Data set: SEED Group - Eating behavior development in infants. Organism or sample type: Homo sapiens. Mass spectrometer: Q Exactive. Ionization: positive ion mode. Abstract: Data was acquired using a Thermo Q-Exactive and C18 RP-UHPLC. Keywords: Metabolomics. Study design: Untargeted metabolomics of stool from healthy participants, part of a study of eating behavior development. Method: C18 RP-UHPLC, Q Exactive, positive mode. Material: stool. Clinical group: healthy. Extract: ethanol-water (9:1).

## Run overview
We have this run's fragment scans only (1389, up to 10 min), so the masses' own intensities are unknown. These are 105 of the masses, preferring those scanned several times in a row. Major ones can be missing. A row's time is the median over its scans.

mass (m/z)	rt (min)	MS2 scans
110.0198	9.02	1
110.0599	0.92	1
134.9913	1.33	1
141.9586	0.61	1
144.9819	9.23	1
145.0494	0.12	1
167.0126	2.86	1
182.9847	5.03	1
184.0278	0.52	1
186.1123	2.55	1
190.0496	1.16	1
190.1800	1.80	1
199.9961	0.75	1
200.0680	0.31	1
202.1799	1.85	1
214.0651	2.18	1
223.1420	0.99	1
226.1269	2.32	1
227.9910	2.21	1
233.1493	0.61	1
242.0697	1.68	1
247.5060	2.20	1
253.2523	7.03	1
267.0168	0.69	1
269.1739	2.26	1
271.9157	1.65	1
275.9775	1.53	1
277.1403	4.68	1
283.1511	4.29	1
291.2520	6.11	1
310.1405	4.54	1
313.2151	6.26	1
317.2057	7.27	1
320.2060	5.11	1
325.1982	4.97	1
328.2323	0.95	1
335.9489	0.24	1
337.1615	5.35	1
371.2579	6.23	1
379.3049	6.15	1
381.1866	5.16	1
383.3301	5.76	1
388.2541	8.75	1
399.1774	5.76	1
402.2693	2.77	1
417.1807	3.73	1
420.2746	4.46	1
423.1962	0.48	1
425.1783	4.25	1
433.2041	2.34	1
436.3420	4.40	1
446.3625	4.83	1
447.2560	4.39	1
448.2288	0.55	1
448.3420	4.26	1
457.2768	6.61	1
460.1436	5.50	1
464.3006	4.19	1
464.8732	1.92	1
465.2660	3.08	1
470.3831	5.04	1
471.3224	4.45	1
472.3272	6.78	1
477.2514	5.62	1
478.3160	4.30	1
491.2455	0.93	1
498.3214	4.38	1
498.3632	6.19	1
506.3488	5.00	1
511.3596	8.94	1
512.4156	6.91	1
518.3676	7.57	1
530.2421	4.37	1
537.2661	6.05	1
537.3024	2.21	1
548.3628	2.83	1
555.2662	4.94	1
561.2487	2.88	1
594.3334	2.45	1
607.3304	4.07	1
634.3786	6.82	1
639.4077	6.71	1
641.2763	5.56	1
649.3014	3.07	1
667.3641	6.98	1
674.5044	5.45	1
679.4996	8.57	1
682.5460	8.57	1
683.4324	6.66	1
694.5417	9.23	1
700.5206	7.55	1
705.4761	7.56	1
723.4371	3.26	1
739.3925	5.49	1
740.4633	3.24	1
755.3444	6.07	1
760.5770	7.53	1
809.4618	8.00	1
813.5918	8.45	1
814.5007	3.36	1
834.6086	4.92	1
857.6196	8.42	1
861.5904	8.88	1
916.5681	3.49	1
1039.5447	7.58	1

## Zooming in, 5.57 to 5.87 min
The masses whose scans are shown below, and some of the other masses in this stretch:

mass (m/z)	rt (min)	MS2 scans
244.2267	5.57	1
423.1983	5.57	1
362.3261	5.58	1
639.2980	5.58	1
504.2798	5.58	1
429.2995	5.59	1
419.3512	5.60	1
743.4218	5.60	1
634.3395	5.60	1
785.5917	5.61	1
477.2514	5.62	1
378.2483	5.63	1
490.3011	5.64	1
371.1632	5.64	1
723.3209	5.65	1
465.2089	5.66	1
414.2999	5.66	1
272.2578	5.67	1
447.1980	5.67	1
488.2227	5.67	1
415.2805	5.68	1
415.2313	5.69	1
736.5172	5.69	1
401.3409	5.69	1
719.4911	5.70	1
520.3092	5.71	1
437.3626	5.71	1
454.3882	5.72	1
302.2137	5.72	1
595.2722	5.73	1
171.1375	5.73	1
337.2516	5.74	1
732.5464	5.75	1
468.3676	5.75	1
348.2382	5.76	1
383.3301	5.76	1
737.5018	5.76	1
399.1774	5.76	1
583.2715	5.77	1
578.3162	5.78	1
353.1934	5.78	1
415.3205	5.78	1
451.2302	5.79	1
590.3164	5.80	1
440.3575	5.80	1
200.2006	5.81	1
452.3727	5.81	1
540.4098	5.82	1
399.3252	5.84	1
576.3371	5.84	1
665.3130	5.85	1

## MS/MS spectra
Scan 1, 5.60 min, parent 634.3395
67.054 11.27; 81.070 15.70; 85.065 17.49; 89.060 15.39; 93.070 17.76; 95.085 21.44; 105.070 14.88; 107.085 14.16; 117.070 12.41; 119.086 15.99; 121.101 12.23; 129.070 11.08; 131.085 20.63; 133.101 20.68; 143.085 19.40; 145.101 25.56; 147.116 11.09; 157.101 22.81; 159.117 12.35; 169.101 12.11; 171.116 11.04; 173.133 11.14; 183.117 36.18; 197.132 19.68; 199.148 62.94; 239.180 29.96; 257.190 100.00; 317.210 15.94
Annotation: Ion C30H52NO13+, likely [M+NH4]+ of C30H48O13; structure open.
Annotated peaks:
67.054: C5H7+
81.070: C6H9+
85.065: C5H9O+
89.060: C4H9O2+
93.070: C7H9+
95.085: C7H11+
105.070: C8H9+
107.085: C8H11+
117.070: C9H9+
119.086: C9H11+
121.101: C9H13+
129.070: C10H9+
131.085: C10H11+
143.085: C11H11+
145.101: C11H13+
147.116: C11H15+
157.101: C12H13+
159.117: C12H15+
169.101: C13H13+
171.116: C13H15+
173.133: C13H17+
183.117: C14H15+
197.132: C15H17+
199.148: C15H19+
239.180: C18H23+
257.190: C18H25O+

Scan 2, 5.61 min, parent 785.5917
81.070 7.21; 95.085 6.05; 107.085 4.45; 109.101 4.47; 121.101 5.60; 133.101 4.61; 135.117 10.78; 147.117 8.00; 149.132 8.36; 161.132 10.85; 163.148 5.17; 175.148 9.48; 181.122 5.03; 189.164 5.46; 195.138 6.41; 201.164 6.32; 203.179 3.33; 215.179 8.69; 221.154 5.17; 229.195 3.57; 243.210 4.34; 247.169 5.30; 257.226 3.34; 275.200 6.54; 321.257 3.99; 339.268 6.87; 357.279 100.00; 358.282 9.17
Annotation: The ion is C48H81O8+.
Annotated peaks:
81.070: C6H9+
95.085: C7H11+
107.085: C8H11+
109.101: C8H13+
121.101: C9H13+
135.117: C10H15+
147.117: C11H15+
149.132: C11H17+
161.132: C12H17+
163.148: C12H19+
175.148: C13H19+
181.122: C11H17O2+
189.164: C14H21+
195.138: C12H19O2+
201.164: C15H21+
215.179: C16H23+
221.154: C14H21O2+
243.210: C18H27+
247.169: C16H23O2+
275.200: C18H27O2+
339.268: C24H35O+
357.279: C24H37O2+

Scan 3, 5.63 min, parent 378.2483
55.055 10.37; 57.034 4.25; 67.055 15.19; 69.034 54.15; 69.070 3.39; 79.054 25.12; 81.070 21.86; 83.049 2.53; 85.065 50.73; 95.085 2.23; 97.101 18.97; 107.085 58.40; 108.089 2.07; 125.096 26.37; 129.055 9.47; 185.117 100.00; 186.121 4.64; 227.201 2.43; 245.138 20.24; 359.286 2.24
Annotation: Ion C18H36NO7+, likely [M+NH4]+ of C18H32O7; structure open.
Annotated peaks:
55.055: C4H7+
57.034: C3H5O+
67.055: C5H7+
69.034: C4H5O+
79.054: C6H7+
81.070: C6H9+
85.065: C5H9O+
97.101: C7H13+
107.085: C8H11+
125.096: C8H13O+
129.055: C6H9O3+
185.117: C10H17O3+ (C8H19NO4 lost)
245.138: C12H21O5+ (C6H15NO2 lost)

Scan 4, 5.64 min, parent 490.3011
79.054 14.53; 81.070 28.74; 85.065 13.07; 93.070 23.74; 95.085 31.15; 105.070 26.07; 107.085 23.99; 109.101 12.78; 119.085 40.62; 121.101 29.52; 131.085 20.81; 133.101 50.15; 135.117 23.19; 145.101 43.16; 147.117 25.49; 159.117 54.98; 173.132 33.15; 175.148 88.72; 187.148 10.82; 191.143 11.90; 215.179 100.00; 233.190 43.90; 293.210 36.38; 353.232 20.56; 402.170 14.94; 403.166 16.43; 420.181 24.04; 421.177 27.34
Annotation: Ion C24H44NO9+, likely [M+NH4]+ of C24H40O9; structure open.
Annotated peaks:
79.054: C6H7+
81.070: C6H9+
85.065: C5H9O+
93.070: C7H9+
95.085: C7H11+
105.070: C8H9+
107.085: C8H11+
109.101: C8H13+
119.085: C9H11+
121.101: C9H13+
131.085: C10H11+
135.117: C10H15+
145.101: C11H13+
147.117: C11H15+
159.117: C12H15+
173.132: C13H17+
175.148: C13H19+
187.148: C14H19+
191.143: C13H19O+
215.179: C16H23+
233.190: C16H25O+
293.210: C18H29O3+ (C6H15NO6 lost)
353.232: C20H33O5+ (C4H11NO4 lost)

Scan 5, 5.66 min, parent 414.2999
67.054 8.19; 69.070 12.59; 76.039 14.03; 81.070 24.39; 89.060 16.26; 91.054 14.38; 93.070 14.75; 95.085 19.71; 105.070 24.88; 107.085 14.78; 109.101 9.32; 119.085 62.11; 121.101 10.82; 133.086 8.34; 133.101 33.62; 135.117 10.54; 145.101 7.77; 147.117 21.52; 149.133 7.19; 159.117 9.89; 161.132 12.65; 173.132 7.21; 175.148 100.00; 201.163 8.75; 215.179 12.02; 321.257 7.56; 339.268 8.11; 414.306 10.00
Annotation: Ion C26H40NO3+, likely [M+H-2H2O]+ of C26H43NO5; structure open.
Candidates, with the chance of each:
Glycoursodeoxycholic acid, CC(CCC(=O)NCC(=O)O)C1CCC2C3C(O)CC4CC(O)CCC4(C)C3CCC12C as [M+H-2H2O]+ 0.20
CC(CCC(=O)NCC(=O)O)C1CCC2C3CC=C4CC(O)CCC4(C)C3CCC12C as [M+H-H2O]+ 0.10
Glycohyodeoxycholic acid, CC(CCC(=O)NCC(=O)O)C1CCC2C3CC(O)C4CC(O)CCC4(C)C3CCC12C as [M+H-2H2O]+ 0.08
glycodeoxycholic acid, CC(CCC(=O)NCC(=O)O)C1CCC2C3CCC4CC(O)CCC4(C)C3CC(O)C12C as [M+H-2H2O]+ 0.03
none of these 0.59
Annotated peaks:
67.054: C5H7+
69.070: C5H9+
76.039: C2H6NO2+
81.070: C6H9+
91.054: C7H7+
93.070: C7H9+
95.085: C7H11+
105.070: C8H9+
107.085: C8H11+
109.101: C8H13+
119.085: C9H11+
121.101: C9H13+
135.117: C10H15+
145.101: C11H13+
147.117: C11H15+
149.133: C11H17+
159.117: C12H15+
161.132: C12H17+
173.132: C13H17+
175.148: C13H19+
201.163: C15H21+
215.179: C16H23+ (C10H17NO3 lost)
321.257: C24H33+ (C2H7NO3 lost)
339.268: C24H35O+ (C2H5NO2 lost)

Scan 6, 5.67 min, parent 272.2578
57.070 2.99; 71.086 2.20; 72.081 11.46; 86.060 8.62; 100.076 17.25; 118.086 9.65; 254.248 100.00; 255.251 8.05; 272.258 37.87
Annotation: Ion C16H34NO2+, likely [M+H]+ of C16H33NO2; structure open.
Candidates for C16H33NO2 [M+H]+, with the chance of each:
CCCCCCCCCCCCN1CCOC(O)C1 (in silico) 0.11
none of these 0.89
Annotated peaks:
72.081: C4H10N+
86.060: C4H8NO+ (C12H26O lost)
100.076: C5H10NO+ (C11H24O lost)
118.086: C5H12NO2+ (C11H22 lost)
254.248: C16H32NO+ (H2O lost)
272.258: precursor

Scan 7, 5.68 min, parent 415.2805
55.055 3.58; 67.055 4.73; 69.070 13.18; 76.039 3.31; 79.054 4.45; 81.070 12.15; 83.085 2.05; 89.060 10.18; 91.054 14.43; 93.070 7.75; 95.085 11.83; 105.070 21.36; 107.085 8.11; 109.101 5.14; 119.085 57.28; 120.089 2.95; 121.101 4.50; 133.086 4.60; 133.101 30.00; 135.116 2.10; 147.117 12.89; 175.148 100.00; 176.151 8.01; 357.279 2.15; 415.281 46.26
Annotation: Ion C24H40NaO4+, likely [M+Na]+ of C24H40O4; structure open.
Annotated peaks:
67.055: C5H7+
69.070: C5H9+
79.054: C6H7+
81.070: C6H9+
91.054: C7H7+
93.070: C7H9+
95.085: C7H11+
105.070: C8H9+
107.085: C8H11+
109.101: C8H13+
119.085: C9H11+
121.101: C9H13+
147.117: C11H15+
175.148: C13H19+
415.281: precursor

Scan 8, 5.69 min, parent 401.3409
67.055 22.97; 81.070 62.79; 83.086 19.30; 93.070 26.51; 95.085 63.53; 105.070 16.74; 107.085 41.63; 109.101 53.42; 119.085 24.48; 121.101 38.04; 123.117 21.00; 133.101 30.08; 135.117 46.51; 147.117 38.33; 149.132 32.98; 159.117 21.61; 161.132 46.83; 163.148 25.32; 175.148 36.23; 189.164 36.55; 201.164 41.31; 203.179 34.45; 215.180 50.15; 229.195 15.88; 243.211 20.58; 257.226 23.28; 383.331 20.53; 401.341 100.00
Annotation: The ion is C27H45O2+.
Annotated peaks:
67.055: C5H7+
81.070: C6H9+
83.086: C6H11+
93.070: C7H9+
95.085: C7H11+
105.070: C8H9+
107.085: C8H11+
109.101: C8H13+
119.085: C9H11+
121.101: C9H13+
123.117: C9H15+
135.117: C10H15+
147.117: C11H15+
149.132: C11H17+
159.117: C12H15+
161.132: C12H17+
163.148: C12H19+
175.148: C13H19+
189.164: C14H21+
201.164: C15H21+
203.179: C15H23+ (C12H22O2 lost)
215.180: C16H23+ (C11H22O2 lost)
229.195: C17H25+ (C10H20O2 lost)
243.211: C18H27+ (C9H18O2 lost)
257.226: C19H29+ (C8H16O2 lost)
383.331: C27H43O+ (H2O lost)
401.341: precursor

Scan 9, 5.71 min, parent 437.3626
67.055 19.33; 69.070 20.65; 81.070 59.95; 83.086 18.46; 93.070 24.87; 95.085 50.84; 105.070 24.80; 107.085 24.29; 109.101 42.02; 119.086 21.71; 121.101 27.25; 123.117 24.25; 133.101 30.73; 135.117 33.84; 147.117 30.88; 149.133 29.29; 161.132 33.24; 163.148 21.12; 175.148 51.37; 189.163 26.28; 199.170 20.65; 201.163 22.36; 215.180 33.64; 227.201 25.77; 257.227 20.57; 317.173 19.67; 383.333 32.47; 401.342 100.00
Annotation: Ion C27H49O4+, likely [M+H]+ of C27H48O4; structure open.
Annotated peaks:
67.055: C5H7+
69.070: C5H9+
81.070: C6H9+
83.086: C6H11+
93.070: C7H9+
95.085: C7H11+
105.070: C8H9+
107.085: C8H11+
109.101: C8H13+
119.086: C9H11+
121.101: C9H13+
123.117: C9H15+
135.117: C10H15+
147.117: C11H15+
149.133: C11H17+
161.132: C12H17+
163.148: C12H19+
175.148: C13H19+
189.163: C14H21+
199.170: C12H23O2+
201.163: C15H21+
215.180: C16H23+
227.201: C14H27O2+
401.342: C27H45O2+ (2 H2O lost)

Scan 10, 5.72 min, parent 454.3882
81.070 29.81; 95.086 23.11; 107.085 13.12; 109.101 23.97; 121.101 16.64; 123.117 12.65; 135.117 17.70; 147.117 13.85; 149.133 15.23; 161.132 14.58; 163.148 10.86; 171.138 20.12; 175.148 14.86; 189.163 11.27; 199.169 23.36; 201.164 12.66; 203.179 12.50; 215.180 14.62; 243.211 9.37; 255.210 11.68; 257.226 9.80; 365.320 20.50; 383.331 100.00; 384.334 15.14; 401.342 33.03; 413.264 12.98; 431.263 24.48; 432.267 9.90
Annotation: Appears at about the same time as scan 9, and the two masses fit one molecule, C27H48O4, as [M+H]+ there and [M+NH4]+ here. The ion is then C27H52NO4+.
Annotated peaks:
81.070: C6H9+
95.086: C7H11+
107.085: C8H11+
109.101: C8H13+
121.101: C9H13+
123.117: C9H15+
135.117: C10H15+
147.117: C11H15+
149.133: C11H17+
161.132: C12H17+
163.148: C12H19+
171.138: C10H19O2+
175.148: C13H19+
189.163: C14H21+
199.169: C12H23O2+
201.164: C15H21+
203.179: C15H23+
215.180: C16H23+
243.211: C18H27+
365.320: C27H41+
383.331: C27H43O+
401.342: C27H45O2+ (2 H2O + NH3 lost)

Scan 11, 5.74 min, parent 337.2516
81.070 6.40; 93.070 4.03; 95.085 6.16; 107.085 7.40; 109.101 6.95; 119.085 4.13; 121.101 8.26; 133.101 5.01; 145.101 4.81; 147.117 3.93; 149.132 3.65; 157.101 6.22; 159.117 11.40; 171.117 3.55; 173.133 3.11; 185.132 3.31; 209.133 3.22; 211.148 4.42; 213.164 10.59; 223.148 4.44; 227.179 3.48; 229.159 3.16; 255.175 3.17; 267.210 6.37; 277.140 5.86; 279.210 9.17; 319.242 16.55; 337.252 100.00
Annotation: Best ion formula, uncertain: C24H33O+.
Annotated peaks:
81.070: C6H9+
93.070: C7H9+
95.085: C7H11+
107.085: C8H11+
109.101: C8H13+
119.085: C9H11+
121.101: C9H13+
145.101: C11H13+ (C13H20O lost)
147.117: C11H15+ (C13H18O lost)
149.132: C11H17+ (C13H16O lost)
157.101: C12H13+ (C12H20O lost)
159.117: C12H15+ (C12H18O lost)
171.117: C13H15+ (C11H18O lost)
173.133: C13H17+ (C11H16O lost)
185.132: C14H17+ (C10H16O lost)
209.133: C16H17+ (C8H16O lost)
211.148: C16H19+ (C8H14O lost)
213.164: C16H21+ (C8H12O lost)
223.148: C17H19+ (C7H14O lost)
227.179: C17H23+ (C7H10O lost)
229.159: C16H21O+ (C8H12 lost)
255.175: C18H23O+ (C6H10 lost)
267.210: C20H27+ (C4H6O lost)
279.210: C21H27+ (C3H6O lost)
319.242: C24H31+ (H2O lost)
337.252: precursor

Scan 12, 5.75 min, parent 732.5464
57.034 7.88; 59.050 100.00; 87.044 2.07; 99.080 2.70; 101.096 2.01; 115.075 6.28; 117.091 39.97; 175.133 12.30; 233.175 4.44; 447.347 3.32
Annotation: PPG (12), CC(O)COC(C)COC(C)COC(C)COC(C)COC(C)COC(C)COC(C)COC(C)COC(C)COC(C)COC(C)CO; C36H74O13, [M+NH4]+. No standard was run.
Candidates for C36H74O13 [M+NH4]+, with the chance of each:
PPG (12), CC(O)COC(C)COC(C)COC(C)COC(C)COC(C)COC(C)COC(C)COC(C)COC(C)COC(C)COC(C)CO 0.95
none of these 0.05
Annotated peaks:
57.034: C3H5O+
59.050: C3H7O+
115.075: C6H11O2+
117.091: C6H13O2+
175.133: C9H19O3+
233.175: C12H25O4+

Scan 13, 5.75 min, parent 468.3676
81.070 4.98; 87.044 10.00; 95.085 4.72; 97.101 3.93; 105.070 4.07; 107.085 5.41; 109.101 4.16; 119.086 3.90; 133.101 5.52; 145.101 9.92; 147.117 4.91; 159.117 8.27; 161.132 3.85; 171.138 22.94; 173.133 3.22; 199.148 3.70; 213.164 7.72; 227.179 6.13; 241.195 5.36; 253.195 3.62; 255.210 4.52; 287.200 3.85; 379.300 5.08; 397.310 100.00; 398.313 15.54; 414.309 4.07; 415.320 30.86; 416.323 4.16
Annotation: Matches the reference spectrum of trihydroxycholestanoic acid. Formula C27H46O5, ion [M+NH4]+, structure CC(CCCC(C)C1CCC2C3C(O)CC4CC(O)CCC4(C)C3CC(O)C12C)C(=O)O.
Annotated peaks:
81.070: C6H9+
95.085: C7H11+
97.101: C7H13+
105.070: C8H9+
107.085: C8H11+
109.101: C8H13+
119.086: C9H11+
145.101: C11H13+
147.117: C11H15+
159.117: C12H15+
161.132: C12H17+
173.133: C13H17+
199.148: C15H19+
213.164: C16H21+
227.179: C17H23+
241.195: C18H25+
253.195: C19H25+
255.210: C19H27+
379.300: C27H39O+
397.310: C27H41O2+
415.320: C27H43O3+ (2 H2O + NH3 lost)

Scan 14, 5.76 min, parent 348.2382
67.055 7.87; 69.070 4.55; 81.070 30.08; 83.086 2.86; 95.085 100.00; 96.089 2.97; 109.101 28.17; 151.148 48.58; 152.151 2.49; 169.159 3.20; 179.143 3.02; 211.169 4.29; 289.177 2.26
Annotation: Ion C17H34NO6+, likely [M+NH4]+ of C17H30O6; structure open.
Candidates for C17H30O6 [M+NH4]+, with the chance of each:
(3,7-diacetyloxy-2,8-dimethylnonan-5-yl) acetate, CC(=O)OC(CC(OC(C)=O)C(C)C)CC(OC(C)=O)C(C)C 0.11
2,2-bis(acetyloxymethyl)nonyl acetate, CCCCCCCC(COC(C)=O)(COC(C)=O)COC(C)=O 0.04
none of these 0.85
Annotated peaks:
67.055: C5H7+
69.070: C5H9+
81.070: C6H9+
95.085: C7H11+
109.101: C8H13+
151.148: C11H19+ (C6H15NO6 lost)
211.169: C13H23O2+ (C4H11NO4 lost)

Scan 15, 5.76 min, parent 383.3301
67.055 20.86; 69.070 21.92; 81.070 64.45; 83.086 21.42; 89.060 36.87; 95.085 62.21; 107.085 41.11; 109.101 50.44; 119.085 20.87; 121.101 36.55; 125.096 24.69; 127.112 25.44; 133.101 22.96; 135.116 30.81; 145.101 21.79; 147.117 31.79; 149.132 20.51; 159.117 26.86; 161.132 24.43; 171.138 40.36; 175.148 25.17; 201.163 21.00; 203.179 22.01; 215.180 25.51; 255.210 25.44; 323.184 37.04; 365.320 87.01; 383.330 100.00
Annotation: The ion is C27H43O+.
Annotated peaks:
67.055: C5H7+
69.070: C5H9+
81.070: C6H9+
83.086: C6H11+
95.085: C7H11+
107.085: C8H11+
109.101: C8H13+
119.085: C9H11+
121.101: C9H13+
125.096: C8H13O+
127.112: C8H15O+
135.116: C10H15+
145.101: C11H13+
147.117: C11H15+
149.132: C11H17+
159.117: C12H15+
161.132: C12H17+
175.148: C13H19+
201.163: C15H21+ (C12H22O lost)
203.179: C15H23+ (C12H20O lost)
215.180: C16H23+ (C11H20O lost)
255.210: C19H27+ (C8H16O lost)
365.320: C27H41+ (H2O lost)
383.330: precursor

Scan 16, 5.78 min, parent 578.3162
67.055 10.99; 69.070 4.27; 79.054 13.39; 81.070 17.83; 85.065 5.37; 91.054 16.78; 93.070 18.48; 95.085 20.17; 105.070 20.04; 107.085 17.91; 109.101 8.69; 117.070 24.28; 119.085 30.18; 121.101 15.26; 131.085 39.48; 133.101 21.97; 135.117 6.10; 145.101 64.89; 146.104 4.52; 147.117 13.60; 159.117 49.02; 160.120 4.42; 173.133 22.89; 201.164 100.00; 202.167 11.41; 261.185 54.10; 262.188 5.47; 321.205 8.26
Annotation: Ion C27H48NO12+, likely [M+NH4]+ of C27H44O12; structure open.
Annotated peaks:
67.055: C5H7+
69.070: C5H9+
79.054: C6H7+
81.070: C6H9+
85.065: C5H9O+
91.054: C7H7+
93.070: C7H9+
95.085: C7H11+
105.070: C8H9+
107.085: C8H11+
109.101: C8H13+
117.070: C9H9+
119.085: C9H11+
121.101: C9H13+
131.085: C10H11+
135.117: C10H15+
145.101: C11H13+
147.117: C11H15+
159.117: C12H15+
173.133: C13H17+
201.164: C15H21+
261.185: C17H25O2+
321.205: C19H29O4+

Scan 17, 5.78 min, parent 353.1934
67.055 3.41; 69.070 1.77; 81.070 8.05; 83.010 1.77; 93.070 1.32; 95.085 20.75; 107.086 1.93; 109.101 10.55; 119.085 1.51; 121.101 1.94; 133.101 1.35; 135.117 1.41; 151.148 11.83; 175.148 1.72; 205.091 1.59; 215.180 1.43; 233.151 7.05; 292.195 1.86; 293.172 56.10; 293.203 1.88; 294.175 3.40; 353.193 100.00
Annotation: Comes out with scan 14, and together they fit one molecule, C17H30O6, as [M+NH4]+ there and [M+Na]+ here. That would make the ion C17H30NaO6+.
Annotated peaks:
67.055: C5H7+
81.070: C6H9+
95.085: C7H11+
109.101: C8H13+
151.148: C11H19+
233.151: C13H22NaO2+ (C4H8O4 lost)
293.172: C15H26NaO4+ (C2H4O2 lost)
353.193: precursor

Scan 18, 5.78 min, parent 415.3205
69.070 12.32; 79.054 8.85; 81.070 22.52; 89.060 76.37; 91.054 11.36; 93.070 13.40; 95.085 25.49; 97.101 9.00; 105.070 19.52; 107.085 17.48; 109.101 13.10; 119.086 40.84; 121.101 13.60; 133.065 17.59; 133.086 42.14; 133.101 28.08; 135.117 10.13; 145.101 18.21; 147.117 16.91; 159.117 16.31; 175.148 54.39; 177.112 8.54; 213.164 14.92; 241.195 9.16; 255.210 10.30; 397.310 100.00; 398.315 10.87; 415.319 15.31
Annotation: Appears at about the same time as scan 13, and together they fit one molecule, C27H46O5, as [M+NH4]+ there and [M+H-2H2O]+ here. So this ion is probably C27H43O3+.
Annotated peaks:
69.070: C5H9+
79.054: C6H7+
81.070: C6H9+
91.054: C7H7+
93.070: C7H9+
95.085: C7H11+
97.101: C7H13+
105.070: C8H9+
107.085: C8H11+
109.101: C8H13+
119.086: C9H11+
121.101: C9H13+
133.065: C9H9O+
135.117: C10H15+
145.101: C11H13+
147.117: C11H15+
159.117: C12H15+
175.148: C13H19+
213.164: C16H21+
241.195: C18H25+ (C9H18O3 lost)
255.210: C19H27+ (C8H16O3 lost)
397.310: C27H41O2+ (H2O lost)
415.319: precursor

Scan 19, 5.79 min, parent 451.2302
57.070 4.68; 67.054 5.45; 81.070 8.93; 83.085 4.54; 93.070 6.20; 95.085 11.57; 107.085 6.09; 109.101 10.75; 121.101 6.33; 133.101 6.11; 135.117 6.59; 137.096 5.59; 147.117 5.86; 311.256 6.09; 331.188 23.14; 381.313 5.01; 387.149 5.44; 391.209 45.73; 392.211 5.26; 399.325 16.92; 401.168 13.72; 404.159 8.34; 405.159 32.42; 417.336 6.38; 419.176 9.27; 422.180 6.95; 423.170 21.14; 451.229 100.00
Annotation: Ion C22H36NaO8+, likely [M+Na]+ of C22H36O8; structure open.
Candidates for C22H36O8 [M+Na]+, with the chance of each:
CCCCCCC(OC(C)=O)C1CCC2C(OC(C)=O)CCC(OC(C)=O)C2(O)O1 0.10
none of these 0.90
Annotated peaks:
57.070: C4H9+
67.054: C5H7+
81.070: C6H9+
83.085: C6H11+
93.070: C7H9+
95.085: C7H11+
107.085: C8H11+
109.101: C8H13+
121.101: C9H13+
135.117: C10H15+
137.096: C9H13O+
147.117: C11H15+
331.188: C18H28NaO4+ (C4H8O4 lost)
391.209: C20H32NaO6+ (C2H4O2 lost)
451.229: precursor

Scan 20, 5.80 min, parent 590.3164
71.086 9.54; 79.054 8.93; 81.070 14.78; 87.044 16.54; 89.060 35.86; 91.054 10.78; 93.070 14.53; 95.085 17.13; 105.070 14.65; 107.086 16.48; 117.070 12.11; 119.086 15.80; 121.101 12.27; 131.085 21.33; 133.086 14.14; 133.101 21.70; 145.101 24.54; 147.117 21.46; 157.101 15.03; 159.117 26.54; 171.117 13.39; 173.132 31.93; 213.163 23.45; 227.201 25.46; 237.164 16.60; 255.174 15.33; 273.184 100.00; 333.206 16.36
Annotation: Ion C28H48NO12+, likely [M+NH4]+ of C28H44O12; structure open.
Annotated peaks:
71.086: C5H11+
79.054: C6H7+
81.070: C6H9+
87.044: C4H7O2+
89.060: C4H9O2+
91.054: C7H7+
93.070: C7H9+
95.085: C7H11+
105.070: C8H9+
107.086: C8H11+
117.070: C9H9+
119.086: C9H11+
121.101: C9H13+
131.085: C10H11+
145.101: C11H13+
147.117: C11H15+
157.101: C12H13+
159.117: C12H15+
171.117: C13H15+
173.132: C13H17+
213.163: C16H21+
227.201: C14H27O2+
237.164: C18H21+
255.174: C18H23O+
273.184: C18H25O2+
333.206: C20H29O4+

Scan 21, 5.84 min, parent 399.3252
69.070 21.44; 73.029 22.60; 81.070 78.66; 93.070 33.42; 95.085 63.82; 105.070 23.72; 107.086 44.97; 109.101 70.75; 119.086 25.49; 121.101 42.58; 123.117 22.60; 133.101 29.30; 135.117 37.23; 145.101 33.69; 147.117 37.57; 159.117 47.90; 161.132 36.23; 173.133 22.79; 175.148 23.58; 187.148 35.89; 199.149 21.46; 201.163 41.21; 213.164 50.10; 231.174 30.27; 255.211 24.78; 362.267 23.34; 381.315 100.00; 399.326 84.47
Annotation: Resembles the [M+H-H2O]+ spectrum of 7alpha-Hydroxycholesterol (CC(C)CCCC(C)C1CCC2C3C(O)C=C4CC(O)CCC4(C)C3CCC12C, m/z 385.3465); the precursor differs by +O -H2. Ion formula C27H43O2+. Reads as CH2 oxidized to a carbonyl. The scaffold is a hypothesis.
Annotated peaks:
69.070: C5H9+
81.070: C6H9+
93.070: C7H9+
95.085: C7H11+
105.070: C8H9+
107.086: C8H11+
109.101: C8H13+
119.086: C9H11+
121.101: C9H13+
123.117: C9H15+
135.117: C10H15+
145.101: C11H13+
147.117: C11H15+
159.117: C12H15+
161.132: C12H17+
173.133: C13H17+
175.148: C13H19+
187.148: C14H19+
199.149: C15H19+
201.163: C15H21+ (C12H22O2 lost)
213.164: C16H21+ (C11H22O2 lost)
255.211: C19H27+ (C8H16O2 lost)
381.315: C27H41O+ (H2O lost)
399.326: precursor

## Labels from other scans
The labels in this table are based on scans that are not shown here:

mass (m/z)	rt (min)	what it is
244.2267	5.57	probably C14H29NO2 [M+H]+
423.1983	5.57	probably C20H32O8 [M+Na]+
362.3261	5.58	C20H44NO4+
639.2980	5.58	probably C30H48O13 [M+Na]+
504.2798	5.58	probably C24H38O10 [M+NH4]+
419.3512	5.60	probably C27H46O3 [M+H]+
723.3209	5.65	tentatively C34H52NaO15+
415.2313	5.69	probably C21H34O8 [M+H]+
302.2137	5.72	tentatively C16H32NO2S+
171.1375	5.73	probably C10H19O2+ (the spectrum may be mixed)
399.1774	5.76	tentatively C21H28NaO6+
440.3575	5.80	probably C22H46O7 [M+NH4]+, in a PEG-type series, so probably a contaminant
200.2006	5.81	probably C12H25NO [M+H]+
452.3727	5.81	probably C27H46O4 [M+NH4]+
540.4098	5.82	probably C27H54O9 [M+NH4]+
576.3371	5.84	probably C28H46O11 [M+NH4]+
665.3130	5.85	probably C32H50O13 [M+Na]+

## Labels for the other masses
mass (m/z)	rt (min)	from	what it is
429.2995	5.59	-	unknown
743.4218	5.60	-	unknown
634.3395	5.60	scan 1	probably C30H48O13 [M+NH4]+
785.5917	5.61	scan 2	C48H81O8+
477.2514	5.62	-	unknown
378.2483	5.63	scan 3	probably C18H32O7 [M+NH4]+
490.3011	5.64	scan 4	probably C24H40O9 [M+NH4]+
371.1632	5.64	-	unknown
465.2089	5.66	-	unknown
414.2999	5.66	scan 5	probably C26H43NO5 [M+H-2H2O]+
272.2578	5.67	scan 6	probably C16H33NO2 [M+H]+
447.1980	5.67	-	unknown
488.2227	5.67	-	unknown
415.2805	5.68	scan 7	probably C24H40O4 [M+Na]+
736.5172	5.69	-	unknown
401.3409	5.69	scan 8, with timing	probably [M+H-2H2O]+ of the molecule that gives 437.3626 (C27H48O4)
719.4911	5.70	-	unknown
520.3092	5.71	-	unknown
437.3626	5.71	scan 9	probably C27H48O4 [M+H]+
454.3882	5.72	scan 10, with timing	probably [M+NH4]+ of the molecule that gives 437.3626 (C27H48O4)
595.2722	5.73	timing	probably [M+Na]+ of the molecule that gives 590.3164 (C28H44O12)
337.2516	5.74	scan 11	tentatively C24H33O+
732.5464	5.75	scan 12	PPG (12), C36H74O13 [M+NH4]+, usually a lab contaminant
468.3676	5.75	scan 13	putatively trihydroxycholestanoic acid, C27H46O5 [M+NH4]+
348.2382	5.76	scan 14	probably C17H30O6 [M+NH4]+
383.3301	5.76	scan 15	C27H43O+
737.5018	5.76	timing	probably [M+Na]+ of the molecule that gives 732.5464 (PPG (12)), usually a lab contaminant
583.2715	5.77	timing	probably [M+Na]+ of the molecule that gives 578.3162 (C27H44O12)
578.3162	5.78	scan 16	probably C27H44O12 [M+NH4]+
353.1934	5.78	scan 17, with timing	probably [M+Na]+ of the molecule that gives 348.2382 (C17H30O6)
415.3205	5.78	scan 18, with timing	probably [M+H-2H2O]+ of the molecule that gives 468.3676 (putatively trihydroxycholestanoic acid)
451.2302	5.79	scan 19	probably C22H36O8 [M+Na]+
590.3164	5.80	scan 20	probably C28H44O12 [M+NH4]+
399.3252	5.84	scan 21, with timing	probably [M+H-2H2O]+ of the molecule that gives 452.3727 (C27H46O4)

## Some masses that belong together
- At 5.71 min, 3 masses probably come from one molecule, C27H48O4: 437.3626 [M+H]+, 454.3882 [M+NH4]+ and 401.3409 [M+H-2H2O]+.
- At 5.75 min, 2 masses probably come from one molecule, PPG (12) (C36H74O13), usually a lab contaminant: 732.5464 [M+NH4]+ and 737.5018 [M+Na]+.
- At 5.75 min, 2 masses probably come from one molecule, putatively trihydroxycholestanoic acid (C27H46O5): 468.3676 [M+NH4]+ and 415.3205 [M+H-2H2O]+.
- At 5.76 min, 2 masses probably come from one molecule, C17H30O6: 348.2382 [M+NH4]+ and 353.1934 [M+Na]+.
- At 5.78 min, 2 masses probably come from one molecule, C27H44O12: 578.3162 [M+NH4]+ and 583.2715 [M+Na]+.
- At 5.80 min, 2 masses probably come from one molecule, C28H44O12: 590.3164 [M+NH4]+ and 595.2722 [M+Na]+.
- At 5.81 min, 2 masses probably come from one molecule, C27H46O4: 452.3727 [M+NH4]+ and 399.3252 [M+H-2H2O]+.